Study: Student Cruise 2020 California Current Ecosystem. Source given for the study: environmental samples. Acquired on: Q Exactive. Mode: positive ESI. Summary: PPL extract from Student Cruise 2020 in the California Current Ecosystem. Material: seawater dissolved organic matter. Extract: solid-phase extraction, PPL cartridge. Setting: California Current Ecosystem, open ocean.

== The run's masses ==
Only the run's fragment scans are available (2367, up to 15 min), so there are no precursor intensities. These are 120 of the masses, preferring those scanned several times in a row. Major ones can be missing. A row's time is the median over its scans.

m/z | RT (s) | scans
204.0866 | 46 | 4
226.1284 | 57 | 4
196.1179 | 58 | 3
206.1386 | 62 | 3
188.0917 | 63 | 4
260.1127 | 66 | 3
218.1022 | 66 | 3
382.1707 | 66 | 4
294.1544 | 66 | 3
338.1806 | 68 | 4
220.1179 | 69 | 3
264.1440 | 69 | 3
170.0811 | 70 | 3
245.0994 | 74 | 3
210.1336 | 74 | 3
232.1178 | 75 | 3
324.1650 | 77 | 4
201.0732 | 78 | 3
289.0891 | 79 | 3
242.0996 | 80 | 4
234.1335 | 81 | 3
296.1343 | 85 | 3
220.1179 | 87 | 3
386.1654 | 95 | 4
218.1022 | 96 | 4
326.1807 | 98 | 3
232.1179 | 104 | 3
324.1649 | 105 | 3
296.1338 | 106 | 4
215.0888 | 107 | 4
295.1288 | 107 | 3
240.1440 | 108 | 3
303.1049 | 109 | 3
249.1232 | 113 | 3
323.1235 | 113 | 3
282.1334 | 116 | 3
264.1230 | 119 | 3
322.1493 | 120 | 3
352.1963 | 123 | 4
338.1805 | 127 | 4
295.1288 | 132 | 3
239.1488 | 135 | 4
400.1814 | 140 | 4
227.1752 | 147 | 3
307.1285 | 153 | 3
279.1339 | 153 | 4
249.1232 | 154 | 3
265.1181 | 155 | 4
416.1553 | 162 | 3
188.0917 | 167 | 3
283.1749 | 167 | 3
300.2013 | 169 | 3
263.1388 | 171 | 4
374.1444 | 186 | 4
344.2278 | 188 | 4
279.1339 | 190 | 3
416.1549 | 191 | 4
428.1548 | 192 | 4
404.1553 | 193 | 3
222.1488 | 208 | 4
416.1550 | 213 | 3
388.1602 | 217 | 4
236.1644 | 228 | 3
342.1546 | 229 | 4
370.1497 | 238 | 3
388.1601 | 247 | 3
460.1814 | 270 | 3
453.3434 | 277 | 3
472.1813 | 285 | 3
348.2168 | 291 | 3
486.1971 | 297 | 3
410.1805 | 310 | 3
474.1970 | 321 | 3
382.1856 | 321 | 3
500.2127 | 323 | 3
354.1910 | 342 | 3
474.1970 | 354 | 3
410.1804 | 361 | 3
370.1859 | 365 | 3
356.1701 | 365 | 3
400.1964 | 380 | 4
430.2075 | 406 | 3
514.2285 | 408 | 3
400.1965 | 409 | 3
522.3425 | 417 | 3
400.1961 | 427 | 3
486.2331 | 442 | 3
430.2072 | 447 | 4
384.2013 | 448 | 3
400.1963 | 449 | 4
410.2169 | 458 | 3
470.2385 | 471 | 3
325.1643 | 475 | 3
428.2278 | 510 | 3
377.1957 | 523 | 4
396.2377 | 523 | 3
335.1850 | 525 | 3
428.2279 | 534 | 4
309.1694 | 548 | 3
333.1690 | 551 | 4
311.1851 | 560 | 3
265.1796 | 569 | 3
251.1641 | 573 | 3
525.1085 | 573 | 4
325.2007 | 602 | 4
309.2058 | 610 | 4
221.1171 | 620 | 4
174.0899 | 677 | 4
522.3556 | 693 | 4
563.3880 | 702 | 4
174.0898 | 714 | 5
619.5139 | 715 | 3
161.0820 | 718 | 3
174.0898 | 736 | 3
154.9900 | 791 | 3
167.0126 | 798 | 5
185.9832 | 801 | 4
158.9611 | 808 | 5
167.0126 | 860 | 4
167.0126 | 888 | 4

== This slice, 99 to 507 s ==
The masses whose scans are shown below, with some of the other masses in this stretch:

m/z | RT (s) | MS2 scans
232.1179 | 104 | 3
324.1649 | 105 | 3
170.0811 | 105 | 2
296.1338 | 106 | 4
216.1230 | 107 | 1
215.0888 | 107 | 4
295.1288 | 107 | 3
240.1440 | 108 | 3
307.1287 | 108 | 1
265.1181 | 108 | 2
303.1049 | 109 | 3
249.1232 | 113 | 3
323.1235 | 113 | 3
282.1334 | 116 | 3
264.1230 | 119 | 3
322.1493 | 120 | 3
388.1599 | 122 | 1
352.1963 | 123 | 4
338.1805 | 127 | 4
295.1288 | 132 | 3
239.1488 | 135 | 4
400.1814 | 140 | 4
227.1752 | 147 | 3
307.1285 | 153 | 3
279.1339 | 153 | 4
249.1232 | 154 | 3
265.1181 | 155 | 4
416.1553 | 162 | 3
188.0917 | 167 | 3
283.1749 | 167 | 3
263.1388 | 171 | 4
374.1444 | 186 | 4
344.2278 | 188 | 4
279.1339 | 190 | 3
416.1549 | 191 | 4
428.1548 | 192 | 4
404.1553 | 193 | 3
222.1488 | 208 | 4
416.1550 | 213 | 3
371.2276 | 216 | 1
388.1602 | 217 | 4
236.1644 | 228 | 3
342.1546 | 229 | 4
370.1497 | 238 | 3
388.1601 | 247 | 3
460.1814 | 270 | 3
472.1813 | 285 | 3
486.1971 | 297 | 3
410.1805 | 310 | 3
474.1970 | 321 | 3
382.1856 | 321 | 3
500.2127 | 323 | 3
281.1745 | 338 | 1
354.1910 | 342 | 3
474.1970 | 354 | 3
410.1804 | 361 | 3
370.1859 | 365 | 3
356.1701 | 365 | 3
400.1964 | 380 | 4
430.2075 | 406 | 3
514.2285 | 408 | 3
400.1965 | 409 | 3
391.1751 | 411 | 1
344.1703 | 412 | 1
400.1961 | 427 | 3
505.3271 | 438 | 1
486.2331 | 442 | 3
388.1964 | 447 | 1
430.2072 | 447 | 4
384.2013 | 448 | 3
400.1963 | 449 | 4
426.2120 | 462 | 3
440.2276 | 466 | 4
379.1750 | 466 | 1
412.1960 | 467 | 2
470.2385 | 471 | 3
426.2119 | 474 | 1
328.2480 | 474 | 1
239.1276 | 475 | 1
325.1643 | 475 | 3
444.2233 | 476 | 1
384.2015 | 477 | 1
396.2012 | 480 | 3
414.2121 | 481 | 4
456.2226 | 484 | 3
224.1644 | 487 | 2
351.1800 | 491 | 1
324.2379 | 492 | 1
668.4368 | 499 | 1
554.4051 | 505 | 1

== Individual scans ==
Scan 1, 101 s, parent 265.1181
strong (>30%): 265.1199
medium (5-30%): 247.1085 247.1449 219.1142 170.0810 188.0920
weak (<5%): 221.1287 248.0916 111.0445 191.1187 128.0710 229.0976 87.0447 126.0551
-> Composition C13H17N2O4+; not identified further.
Peak assignments: 87.0447 C4H7O2+; 111.0445 C6H7O2+; 126.0551 C6H8NO2+; 128.0710 C6H10NO2+; 170.0810 C8H12NO3+; 188.0920 C8H14NO4+; 191.1187 C11H15N2O+; 219.1142 C12H15N2O2+; 221.1287 C12H17N2O2+; 229.0976 C13H13N2O2+; 247.1085 C13H15N2O3+; 248.0916 C13H14NO4+; 265.1199 C13H17N2O4+ precursor

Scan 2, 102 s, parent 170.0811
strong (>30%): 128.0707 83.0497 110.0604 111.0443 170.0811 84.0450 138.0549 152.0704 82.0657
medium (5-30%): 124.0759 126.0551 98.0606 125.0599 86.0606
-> Composition C8H12NO3+; not identified further. Possibly formed in the source.
Peak assignments: 82.0657 C5H8N+; 83.0497 C5H7O+; 84.0450 C4H6NO+; 86.0606 C4H8NO+; 98.0606 C5H8NO+; 110.0604 C6H8NO+; 111.0443 C6H7O2+; 124.0759 C7H10NO+; 125.0599 C7H9O2+; 126.0551 C6H8NO2+; 128.0707 C6H10NO2+; 138.0549 C7H8NO2+; 152.0704 C8H10NO2+; 170.0811 C8H12NO3+ precursor

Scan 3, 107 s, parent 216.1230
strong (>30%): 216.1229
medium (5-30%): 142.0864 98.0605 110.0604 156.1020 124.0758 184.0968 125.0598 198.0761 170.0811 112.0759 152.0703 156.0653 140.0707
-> Composition C10H18NO4+; not identified further.
Peak assignments: 98.0605 C5H8NO+; 110.0604 C6H8NO+; 112.0759 C6H10NO+; 124.0758 C7H10NO+; 125.0598 C7H9O2+; 140.0707 C7H10NO2+; 142.0864 C7H12NO2+; 152.0703 C8H10NO2+; 156.0653 C7H10NO3+; 156.1020 C8H14NO2+; 170.0811 C8H12NO3+; 184.0968 C9H14NO3+; 216.1229 C10H18NO4+ precursor

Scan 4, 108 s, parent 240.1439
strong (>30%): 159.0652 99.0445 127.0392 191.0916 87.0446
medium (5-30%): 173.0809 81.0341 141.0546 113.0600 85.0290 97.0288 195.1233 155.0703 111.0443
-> Ion C9H22NO6+, likely [M+NH4]+ of C9H18O6; structure open.
Peak assignments: 81.0341 C5H5O+; 85.0290 C4H5O2+; 87.0446 C4H7O2+; 97.0288 C5H5O2+; 99.0445 C5H7O2+; 111.0443 C6H7O2+; 113.0600 C6H9O2+; 127.0392 C6H7O3+; 141.0546 C7H9O3+; 155.0703 C8H11O3+; 159.0652 C7H11O4+; 173.0809 C8H13O4+; 191.0916 C8H15O5+; 195.1233 C8H19O5+

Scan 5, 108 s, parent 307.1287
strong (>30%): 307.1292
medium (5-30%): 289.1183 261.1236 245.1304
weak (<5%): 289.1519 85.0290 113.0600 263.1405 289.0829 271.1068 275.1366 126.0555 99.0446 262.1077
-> Composition C15H19N2O5+; not identified further.
Peak assignments: 85.0290 C4H5O2+; 99.0446 C5H7O2+; 113.0600 C6H9O2+; 126.0555 C6H8NO2+; 261.1236 C14H17N2O3+; 262.1077 C14H16NO4+; 263.1405 C14H19N2O3+; 289.1183 C15H17N2O4+; 307.1292 C15H19N2O5+ precursor

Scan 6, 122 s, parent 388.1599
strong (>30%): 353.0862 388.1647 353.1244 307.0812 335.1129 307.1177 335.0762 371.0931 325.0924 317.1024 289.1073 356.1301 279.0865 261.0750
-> Neutral losses: H2O + NH3 to 353.1244. Formula: undetermined. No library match.

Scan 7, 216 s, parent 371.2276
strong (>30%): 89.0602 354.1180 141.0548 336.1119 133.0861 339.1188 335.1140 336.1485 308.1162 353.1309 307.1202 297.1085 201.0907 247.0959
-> Likely Octaethylene glycol, OCCOCCOCCOCCOCCOCCOCCOCCO or a close isomer (C16H34O9, [M+H]+). Some main peaks are unassigned, so the spectrum may be mixed.

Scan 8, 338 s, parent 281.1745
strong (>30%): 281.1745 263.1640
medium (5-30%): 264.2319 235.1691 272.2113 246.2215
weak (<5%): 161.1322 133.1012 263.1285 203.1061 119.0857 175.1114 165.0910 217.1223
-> Composition C16H25O4+; not identified further.
Peak assignments: 119.0857 C9H11+; 133.1012 C10H13+; 161.1322 C12H17+; 165.0910 C10H13O2+; 175.1114 C12H15O+; 203.1061 C13H15O2+; 217.1223 C14H17O2+; 235.1691 C15H23O2+; 263.1640 C16H23O3+; 281.1745 C16H25O4+ precursor

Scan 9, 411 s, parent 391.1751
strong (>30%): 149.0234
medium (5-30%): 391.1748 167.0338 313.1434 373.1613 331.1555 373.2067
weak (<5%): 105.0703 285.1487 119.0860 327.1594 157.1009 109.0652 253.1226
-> Composition C21H27O7+; not identified further.
Peak assignments: 105.0703 C8H9+; 109.0652 C7H9O+; 119.0860 C9H11+; 149.0234 C8H5O3+; 157.1009 C12H13+; 167.0338 C8H7O4+; 253.1226 C17H17O2+; 285.1487 C18H21O3+; 313.1434 C19H21O4+; 327.1594 C20H23O4+; 331.1555 C19H23O5+; 391.1748 C21H27O7+ precursor

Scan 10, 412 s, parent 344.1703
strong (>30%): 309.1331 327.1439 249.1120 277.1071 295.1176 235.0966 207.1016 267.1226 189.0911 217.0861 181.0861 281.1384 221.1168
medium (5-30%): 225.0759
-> Ion C16H26NO7+, likely [M+NH4]+ of C16H22O7; structure open.
Peak assignments: 181.0861 C10H13O3+; 189.0911 C12H13O2+; 207.1016 C12H15O3+; 217.0861 C13H13O3+; 221.1168 C13H17O3+; 225.0759 C11H13O5+; 235.0966 C13H15O4+; 249.1120 C14H17O4+; 267.1226 C14H19O5+; 277.1071 C15H17O5+; 281.1384 C15H21O5+; 295.1176 C15H19O6+; 309.1331 C16H21O6+; 327.1439 C16H23O7+

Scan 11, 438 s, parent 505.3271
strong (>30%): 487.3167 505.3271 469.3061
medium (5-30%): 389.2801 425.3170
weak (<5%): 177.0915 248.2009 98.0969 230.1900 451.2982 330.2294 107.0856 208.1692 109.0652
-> Composition C28H45N2O6+; not identified further.
Peak assignments: 177.0915 C11H13O2+; 389.2801 C23H37N2O3+; 425.3170 C27H41N2O2+; 469.3061 C28H41N2O4+; 487.3167 C28H43N2O5+; 505.3271 C28H45N2O6+ precursor

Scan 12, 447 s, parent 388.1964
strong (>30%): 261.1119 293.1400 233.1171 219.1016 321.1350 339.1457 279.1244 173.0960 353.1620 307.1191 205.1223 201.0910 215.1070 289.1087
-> Ion C18H30NO8+, likely [M+NH4]+ of C18H26O8; structure open.
Peak assignments: 173.0960 C12H13O+; 201.0910 C13H13O2+; 205.1223 C13H17O2+; 261.1119 C15H17O4+; 307.1191 C16H19O6+; 321.1350 C17H21O6+

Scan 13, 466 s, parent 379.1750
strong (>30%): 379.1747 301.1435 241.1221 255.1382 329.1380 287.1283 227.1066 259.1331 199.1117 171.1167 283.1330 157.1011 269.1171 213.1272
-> Composition C20H27O7+; not identified further.
Peak assignments: 157.1011 C12H13+; 171.1167 C13H15+; 199.1117 C14H15O+; 213.1272 C15H17O+; 227.1066 C15H15O2+; 241.1221 C16H17O2+; 255.1382 C17H19O2+; 259.1331 C16H19O3+; 269.1171 C17H17O3+; 283.1330 C18H19O3+; 287.1283 C17H19O4+; 301.1435 C18H21O4+; 329.1380 C19H21O5+; 379.1747 C20H27O7+ precursor

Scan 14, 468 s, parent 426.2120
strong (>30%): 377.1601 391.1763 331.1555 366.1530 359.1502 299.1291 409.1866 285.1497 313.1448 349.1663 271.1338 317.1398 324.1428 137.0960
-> Ion C21H32NO8+, likely [M+NH4]+ of C21H28O8; structure open.
Peak assignments: 137.0960 C9H13O+; 285.1497 C18H21O3+; 299.1291 C18H19O4+; 313.1448 C19H21O4+; 317.1398 C18H21O5+; 331.1555 C19H23O5+; 349.1663 C19H25O6+; 359.1502 C20H23O6+; 377.1601 C20H25O7+; 391.1763 C21H27O7+; 409.1866 C21H29O8+

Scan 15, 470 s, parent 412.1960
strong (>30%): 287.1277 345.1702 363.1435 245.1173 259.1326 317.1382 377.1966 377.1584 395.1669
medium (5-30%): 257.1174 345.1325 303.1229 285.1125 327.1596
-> Ion C20H30NO8+, likely [M+NH4]+ of C20H26O8; structure open.
Peak assignments: 245.1173 C15H17O3+; 259.1326 C16H19O3+; 285.1125 C17H17O4+; 287.1277 C17H19O4+; 303.1229 C17H19O5+; 317.1382 C18H21O5+; 363.1435 C19H23O7+

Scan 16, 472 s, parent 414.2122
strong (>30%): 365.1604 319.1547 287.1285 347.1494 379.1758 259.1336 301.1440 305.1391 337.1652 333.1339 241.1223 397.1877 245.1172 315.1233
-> Ion C20H32NO8+, likely [M+NH4]+ of C20H28O8; structure open.
Peak assignments: 287.1285 C17H19O4+; 301.1440 C18H21O4+; 305.1391 C17H21O5+; 315.1233 C18H19O5+; 319.1547 C18H23O5+; 333.1339 C18H21O6+; 337.1652 C18H25O6+; 347.1494 C19H23O6+; 365.1604 C19H25O7+; 379.1758 C20H27O7+; 397.1877 C20H29O8+

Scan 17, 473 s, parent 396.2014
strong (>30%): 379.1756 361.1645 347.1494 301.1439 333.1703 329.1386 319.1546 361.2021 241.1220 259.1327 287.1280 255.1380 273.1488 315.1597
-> Ion C20H30NO7+, likely [M+NH4]+ of C20H26O7; structure open.
Peak assignments: 255.1380 C17H19O2+; 259.1327 C16H19O3+; 273.1488 C17H21O3+; 287.1280 C17H19O4+; 301.1439 C18H21O4+; 315.1597 C19H23O4+; 319.1546 C18H23O5+; 329.1386 C19H21O5+; 333.1703 C19H25O5+; 347.1494 C19H23O6+; 361.1645 C20H25O6+; 379.1756 C20H27O7+

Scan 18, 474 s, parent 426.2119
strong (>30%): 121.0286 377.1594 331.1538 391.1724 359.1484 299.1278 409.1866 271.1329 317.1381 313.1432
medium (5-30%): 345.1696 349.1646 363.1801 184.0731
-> Ion C21H32NO8+, likely [M+NH4]+ of C21H28O8; structure open.
Peak assignments: 121.0286 C7H5O2+; 299.1278 C18H19O4+; 313.1432 C19H21O4+; 317.1381 C18H21O5+; 331.1538 C19H23O5+; 345.1696 C20H25O5+; 349.1646 C19H25O6+; 363.1801 C20H27O6+; 377.1594 C20H25O7+; 409.1866 C21H29O8+

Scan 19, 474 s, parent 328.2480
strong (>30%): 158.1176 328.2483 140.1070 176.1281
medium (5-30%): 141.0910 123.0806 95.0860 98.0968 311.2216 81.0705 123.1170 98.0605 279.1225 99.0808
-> Composition C18H34NO4+; not identified further.
Peak assignments: 81.0705 C6H9+; 95.0860 C7H11+; 98.0605 C5H8NO+; 98.0968 C6H12N+; 99.0808 C6H11O+; 123.0806 C8H11O+; 123.1170 C9H15+; 140.1070 C8H14NO+; 141.0910 C8H13O2+; 158.1176 C8H16NO2+; 176.1281 C8H18NO3+; 311.2216 C18H31O4+; 328.2483 C18H34NO4+ precursor

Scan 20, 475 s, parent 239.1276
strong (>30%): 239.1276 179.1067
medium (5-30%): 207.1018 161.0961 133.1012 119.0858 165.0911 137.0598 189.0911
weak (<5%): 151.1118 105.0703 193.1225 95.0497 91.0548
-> Ion C13H19O4+, likely [M+H]+ of C13H18O4; structure open.
Peak assignments: 91.0548 C7H7+; 95.0497 C6H7O+; 105.0703 C8H9+; 119.0858 C9H11+; 133.1012 C10H13+; 137.0598 C8H9O2+; 151.1118 C10H15O+; 161.0961 C11H13O+; 165.0911 C10H13O2+; 179.1067 C11H15O2+; 189.0911 C12H13O2+; 193.1225 C12H17O2+; 207.1018 C12H15O3+; 239.1276 C13H19O4+ precursor

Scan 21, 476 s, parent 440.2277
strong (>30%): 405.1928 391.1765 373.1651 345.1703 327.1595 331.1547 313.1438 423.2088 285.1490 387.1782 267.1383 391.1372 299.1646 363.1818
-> Ion C22H34NO8+, likely [M+NH4]+ of C22H30O8; structure open.
Peak assignments: 299.1646 C19H23O3+; 313.1438 C19H21O4+; 327.1595 C20H23O4+; 331.1547 C19H23O5+; 345.1703 C20H25O5+; 363.1818 C20H27O6+; 373.1651 C21H25O6+; 391.1765 C21H27O7+; 405.1928 C22H29O7+

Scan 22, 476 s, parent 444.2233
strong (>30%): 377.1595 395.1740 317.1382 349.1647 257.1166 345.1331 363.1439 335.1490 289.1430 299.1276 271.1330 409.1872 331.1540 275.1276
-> Ion C21H34NO9+, likely [M+NH4]+ of C21H30O9; structure open.
Peak assignments: 299.1276 C18H19O4+; 317.1382 C18H21O5+; 331.1540 C19H23O5+; 335.1490 C18H23O6+; 345.1331 C19H21O6+; 349.1647 C19H25O6+; 363.1439 C19H23O7+; 377.1595 C20H25O7+; 409.1872 C21H29O8+

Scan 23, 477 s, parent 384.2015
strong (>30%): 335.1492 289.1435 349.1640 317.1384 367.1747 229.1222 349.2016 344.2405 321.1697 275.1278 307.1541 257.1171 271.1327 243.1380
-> Ion C19H30NO7+, likely [M+NH4]+ of C19H26O7; structure open.
Peak assignments: 243.1380 C16H19O2+; 257.1171 C16H17O3+; 271.1327 C17H19O3+; 275.1278 C16H19O4+; 289.1435 C17H21O4+; 307.1541 C17H23O5+; 317.1384 C18H21O5+; 321.1697 C18H25O5+; 335.1492 C18H23O6+; 367.1747 C19H27O7+

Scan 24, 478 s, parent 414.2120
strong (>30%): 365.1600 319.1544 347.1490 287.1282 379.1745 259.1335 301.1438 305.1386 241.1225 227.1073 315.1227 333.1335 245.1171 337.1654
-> Ion C20H32NO8+, likely [M+NH4]+ of C20H28O8; structure open.
Peak assignments: 227.1073 C15H15O2+; 287.1282 C17H19O4+; 301.1438 C18H21O4+; 305.1386 C17H21O5+; 315.1227 C18H19O5+; 319.1544 C18H23O5+; 333.1335 C18H21O6+; 337.1654 C18H25O6+; 347.1490 C19H23O6+; 365.1600 C19H25O7+

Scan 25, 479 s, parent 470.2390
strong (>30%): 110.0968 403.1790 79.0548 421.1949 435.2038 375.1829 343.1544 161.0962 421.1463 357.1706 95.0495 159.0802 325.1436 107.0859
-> Composition C23H36NO9+; not identified further.
Peak assignments: 79.0548 C6H7+; 95.0495 C6H7O+; 107.0859 C8H11+; 159.0802 C11H11O+; 161.0962 C11H13O+; 325.1436 C20H21O4+; 343.1544 C20H23O5+; 357.1706 C21H25O5+

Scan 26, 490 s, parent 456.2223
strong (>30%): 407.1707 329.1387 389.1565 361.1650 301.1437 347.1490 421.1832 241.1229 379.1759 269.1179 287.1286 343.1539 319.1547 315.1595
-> Composition C22H34NO9+; not identified further.
Peak assignments: 241.1229 C16H17O2+; 315.1595 C19H23O4+; 319.1547 C18H23O5+; 329.1387 C19H21O5+; 343.1539 C20H23O5+; 347.1490 C19H23O6+; 361.1650 C20H25O6+; 379.1759 C20H27O7+; 407.1707 C21H27O8+

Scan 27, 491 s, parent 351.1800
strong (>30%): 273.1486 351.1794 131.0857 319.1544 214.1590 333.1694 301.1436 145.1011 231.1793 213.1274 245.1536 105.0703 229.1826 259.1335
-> Composition C19H27O6+; not identified further.
Peak assignments: 105.0703 C8H9+; 131.0857 C10H11+; 145.1011 C11H13+; 213.1274 C15H17O+; 245.1536 C16H21O2+; 259.1335 C16H19O3+; 273.1486 C17H21O3+; 301.1436 C18H21O4+; 319.1544 C18H23O5+; 333.1694 C19H25O5+; 351.1794 C19H27O6+ precursor

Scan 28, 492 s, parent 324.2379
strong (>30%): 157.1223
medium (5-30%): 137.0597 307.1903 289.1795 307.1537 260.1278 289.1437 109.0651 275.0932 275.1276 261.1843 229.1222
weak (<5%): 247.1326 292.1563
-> Ion C15H34NO6+, likely [M+NH4]+ of C15H30O6; structure open.
Peak assignments: 109.0651 C7H9O+; 137.0597 C8H9O2+; 157.1223 C9H17O2+

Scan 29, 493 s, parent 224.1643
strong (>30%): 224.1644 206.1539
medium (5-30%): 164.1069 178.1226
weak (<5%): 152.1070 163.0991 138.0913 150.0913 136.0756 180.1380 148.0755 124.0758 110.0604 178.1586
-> Ion C13H22NO2+, likely [M+H]+ of C13H21NO2; structure open.
Peak assignments: 138.0913 C8H12NO+; 150.0913 C9H12NO+; 152.1070 C9H14NO+; 164.1069 C10H14NO+; 178.1226 C11H16NO+; 206.1539 C13H20NO+; 224.1644 C13H22NO2+ precursor

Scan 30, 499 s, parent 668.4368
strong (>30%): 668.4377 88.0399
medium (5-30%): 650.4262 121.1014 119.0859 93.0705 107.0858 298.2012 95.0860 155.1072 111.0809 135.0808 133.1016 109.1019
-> Composition C36H62NO10+; not identified further.
Peak assignments: 88.0399 C3H6NO2+; 93.0705 C7H9+; 95.0860 C7H11+; 107.0858 C8H11+; 109.1019 C8H13+; 111.0809 C7H11O+; 119.0859 C9H11+; 121.1014 C9H13+; 133.1016 C10H13+; 135.0808 C9H11O+; 155.1072 C9H15O2+; 298.2012 C16H28NO4+; 650.4262 C36H60NO9+; 668.4377 C36H62NO10+ precursor

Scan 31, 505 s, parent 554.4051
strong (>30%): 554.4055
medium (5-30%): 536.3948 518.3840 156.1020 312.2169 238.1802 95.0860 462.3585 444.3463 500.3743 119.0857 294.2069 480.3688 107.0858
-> Ion C31H56NO7+, likely [M+H]+ of C31H55NO7; structure open.
Peak assignments: 95.0860 C7H11+; 107.0858 C8H11+; 119.0857 C9H11+; 156.1020 C8H14NO2+; 238.1802 C14H24NO2+; 294.2069 C17H28NO3+; 312.2169 C17H30NO4+; 462.3585 C28H48NO4+; 480.3688 C28H50NO5+; 500.3743 C31H50NO4+; 518.3840 C31H52NO5+; 536.3948 C31H54NO6+; 554.4055 C31H56NO7+ precursor

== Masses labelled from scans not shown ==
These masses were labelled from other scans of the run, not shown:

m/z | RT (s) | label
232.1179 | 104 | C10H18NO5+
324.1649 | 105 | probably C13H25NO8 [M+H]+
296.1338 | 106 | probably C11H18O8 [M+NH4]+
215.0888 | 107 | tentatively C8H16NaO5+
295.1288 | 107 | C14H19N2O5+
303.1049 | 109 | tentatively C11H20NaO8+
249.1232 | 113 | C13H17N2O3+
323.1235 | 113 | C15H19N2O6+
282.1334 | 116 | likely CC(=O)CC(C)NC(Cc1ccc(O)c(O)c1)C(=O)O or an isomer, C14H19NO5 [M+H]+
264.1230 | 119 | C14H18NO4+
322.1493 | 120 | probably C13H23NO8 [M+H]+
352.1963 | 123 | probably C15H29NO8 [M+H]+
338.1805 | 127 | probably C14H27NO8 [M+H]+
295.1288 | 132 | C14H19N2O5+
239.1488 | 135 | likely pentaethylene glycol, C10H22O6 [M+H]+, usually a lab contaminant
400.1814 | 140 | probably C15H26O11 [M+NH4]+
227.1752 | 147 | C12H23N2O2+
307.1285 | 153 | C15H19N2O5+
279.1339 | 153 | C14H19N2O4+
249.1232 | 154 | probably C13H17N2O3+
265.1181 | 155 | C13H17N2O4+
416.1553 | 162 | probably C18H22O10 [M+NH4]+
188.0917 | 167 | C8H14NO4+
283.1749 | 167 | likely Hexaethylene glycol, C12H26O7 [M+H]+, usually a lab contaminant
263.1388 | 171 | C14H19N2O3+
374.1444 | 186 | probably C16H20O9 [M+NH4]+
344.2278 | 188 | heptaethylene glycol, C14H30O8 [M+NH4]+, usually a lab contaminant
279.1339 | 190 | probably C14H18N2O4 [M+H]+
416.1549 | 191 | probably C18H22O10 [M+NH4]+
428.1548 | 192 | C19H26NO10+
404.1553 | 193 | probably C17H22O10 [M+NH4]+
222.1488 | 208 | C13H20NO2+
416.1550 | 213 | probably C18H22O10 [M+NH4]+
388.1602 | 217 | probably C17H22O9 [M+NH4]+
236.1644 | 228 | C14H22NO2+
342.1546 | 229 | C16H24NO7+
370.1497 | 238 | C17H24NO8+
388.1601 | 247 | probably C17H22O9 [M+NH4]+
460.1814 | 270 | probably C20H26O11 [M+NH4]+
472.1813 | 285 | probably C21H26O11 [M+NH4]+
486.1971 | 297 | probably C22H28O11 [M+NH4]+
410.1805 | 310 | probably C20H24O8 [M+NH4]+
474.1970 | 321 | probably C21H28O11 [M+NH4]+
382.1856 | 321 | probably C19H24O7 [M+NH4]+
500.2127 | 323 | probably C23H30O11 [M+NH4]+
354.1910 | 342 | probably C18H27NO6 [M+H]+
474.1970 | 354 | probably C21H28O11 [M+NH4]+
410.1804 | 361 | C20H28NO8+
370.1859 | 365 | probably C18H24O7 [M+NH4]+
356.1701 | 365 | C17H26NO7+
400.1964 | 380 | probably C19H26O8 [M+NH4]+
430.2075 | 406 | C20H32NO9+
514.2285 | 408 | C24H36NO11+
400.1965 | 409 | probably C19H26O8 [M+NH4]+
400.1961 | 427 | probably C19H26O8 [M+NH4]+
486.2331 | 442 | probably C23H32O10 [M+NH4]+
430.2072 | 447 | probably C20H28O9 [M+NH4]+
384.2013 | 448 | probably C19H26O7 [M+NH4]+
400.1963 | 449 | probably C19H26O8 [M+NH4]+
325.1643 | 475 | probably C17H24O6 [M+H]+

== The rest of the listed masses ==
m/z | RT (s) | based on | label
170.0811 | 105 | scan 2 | C8H12NO3+
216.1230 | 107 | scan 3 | C10H18NO4+
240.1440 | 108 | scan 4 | probably C9H18O6 [M+NH4]+
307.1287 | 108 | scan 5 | C15H19N2O5+
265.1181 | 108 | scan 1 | C13H17N2O4+
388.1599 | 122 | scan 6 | unlabelled
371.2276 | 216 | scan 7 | likely Octaethylene glycol or an isomer, C16H34O9 [M+H]+ (the spectrum may be mixed), usually a lab contaminant
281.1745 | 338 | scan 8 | C16H25O4+
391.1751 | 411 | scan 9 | C21H27O7+
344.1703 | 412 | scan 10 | probably C16H22O7 [M+NH4]+
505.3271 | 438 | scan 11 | C28H45N2O6+
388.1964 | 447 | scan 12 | probably C18H26O8 [M+NH4]+
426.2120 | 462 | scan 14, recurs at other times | probably C21H28O8 [M+NH4]+ (perhaps background, or a peak's tail)
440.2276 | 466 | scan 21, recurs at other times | probably C22H30O8 [M+NH4]+ (perhaps background, or a peak's tail)
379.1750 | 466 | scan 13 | C20H27O7+
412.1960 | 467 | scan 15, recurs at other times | probably C20H26O8 [M+NH4]+ (perhaps background, or a peak's tail)
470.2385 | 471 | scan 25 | C23H36NO9+
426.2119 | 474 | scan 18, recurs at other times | probably C21H28O8 [M+NH4]+ (perhaps background, or a peak's tail)
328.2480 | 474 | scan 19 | C18H34NO4+
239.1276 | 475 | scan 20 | probably C13H18O4 [M+H]+
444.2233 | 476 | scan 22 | probably C21H30O9 [M+NH4]+
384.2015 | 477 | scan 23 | probably C19H26O7 [M+NH4]+
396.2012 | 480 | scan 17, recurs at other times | probably C20H26O7 [M+NH4]+ (perhaps background, or a peak's tail)
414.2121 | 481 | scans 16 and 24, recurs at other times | probably C20H28O8 [M+NH4]+ (perhaps background, or a peak's tail)
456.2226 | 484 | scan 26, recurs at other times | C22H34NO9+ (perhaps background, or a peak's tail)
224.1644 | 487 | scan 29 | probably C13H21NO2 [M+H]+
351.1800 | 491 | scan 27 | C19H27O6+
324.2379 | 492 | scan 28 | probably C15H30O6 [M+NH4]+
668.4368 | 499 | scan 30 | C36H62NO10+
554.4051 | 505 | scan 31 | probably C31H55NO7 [M+H]+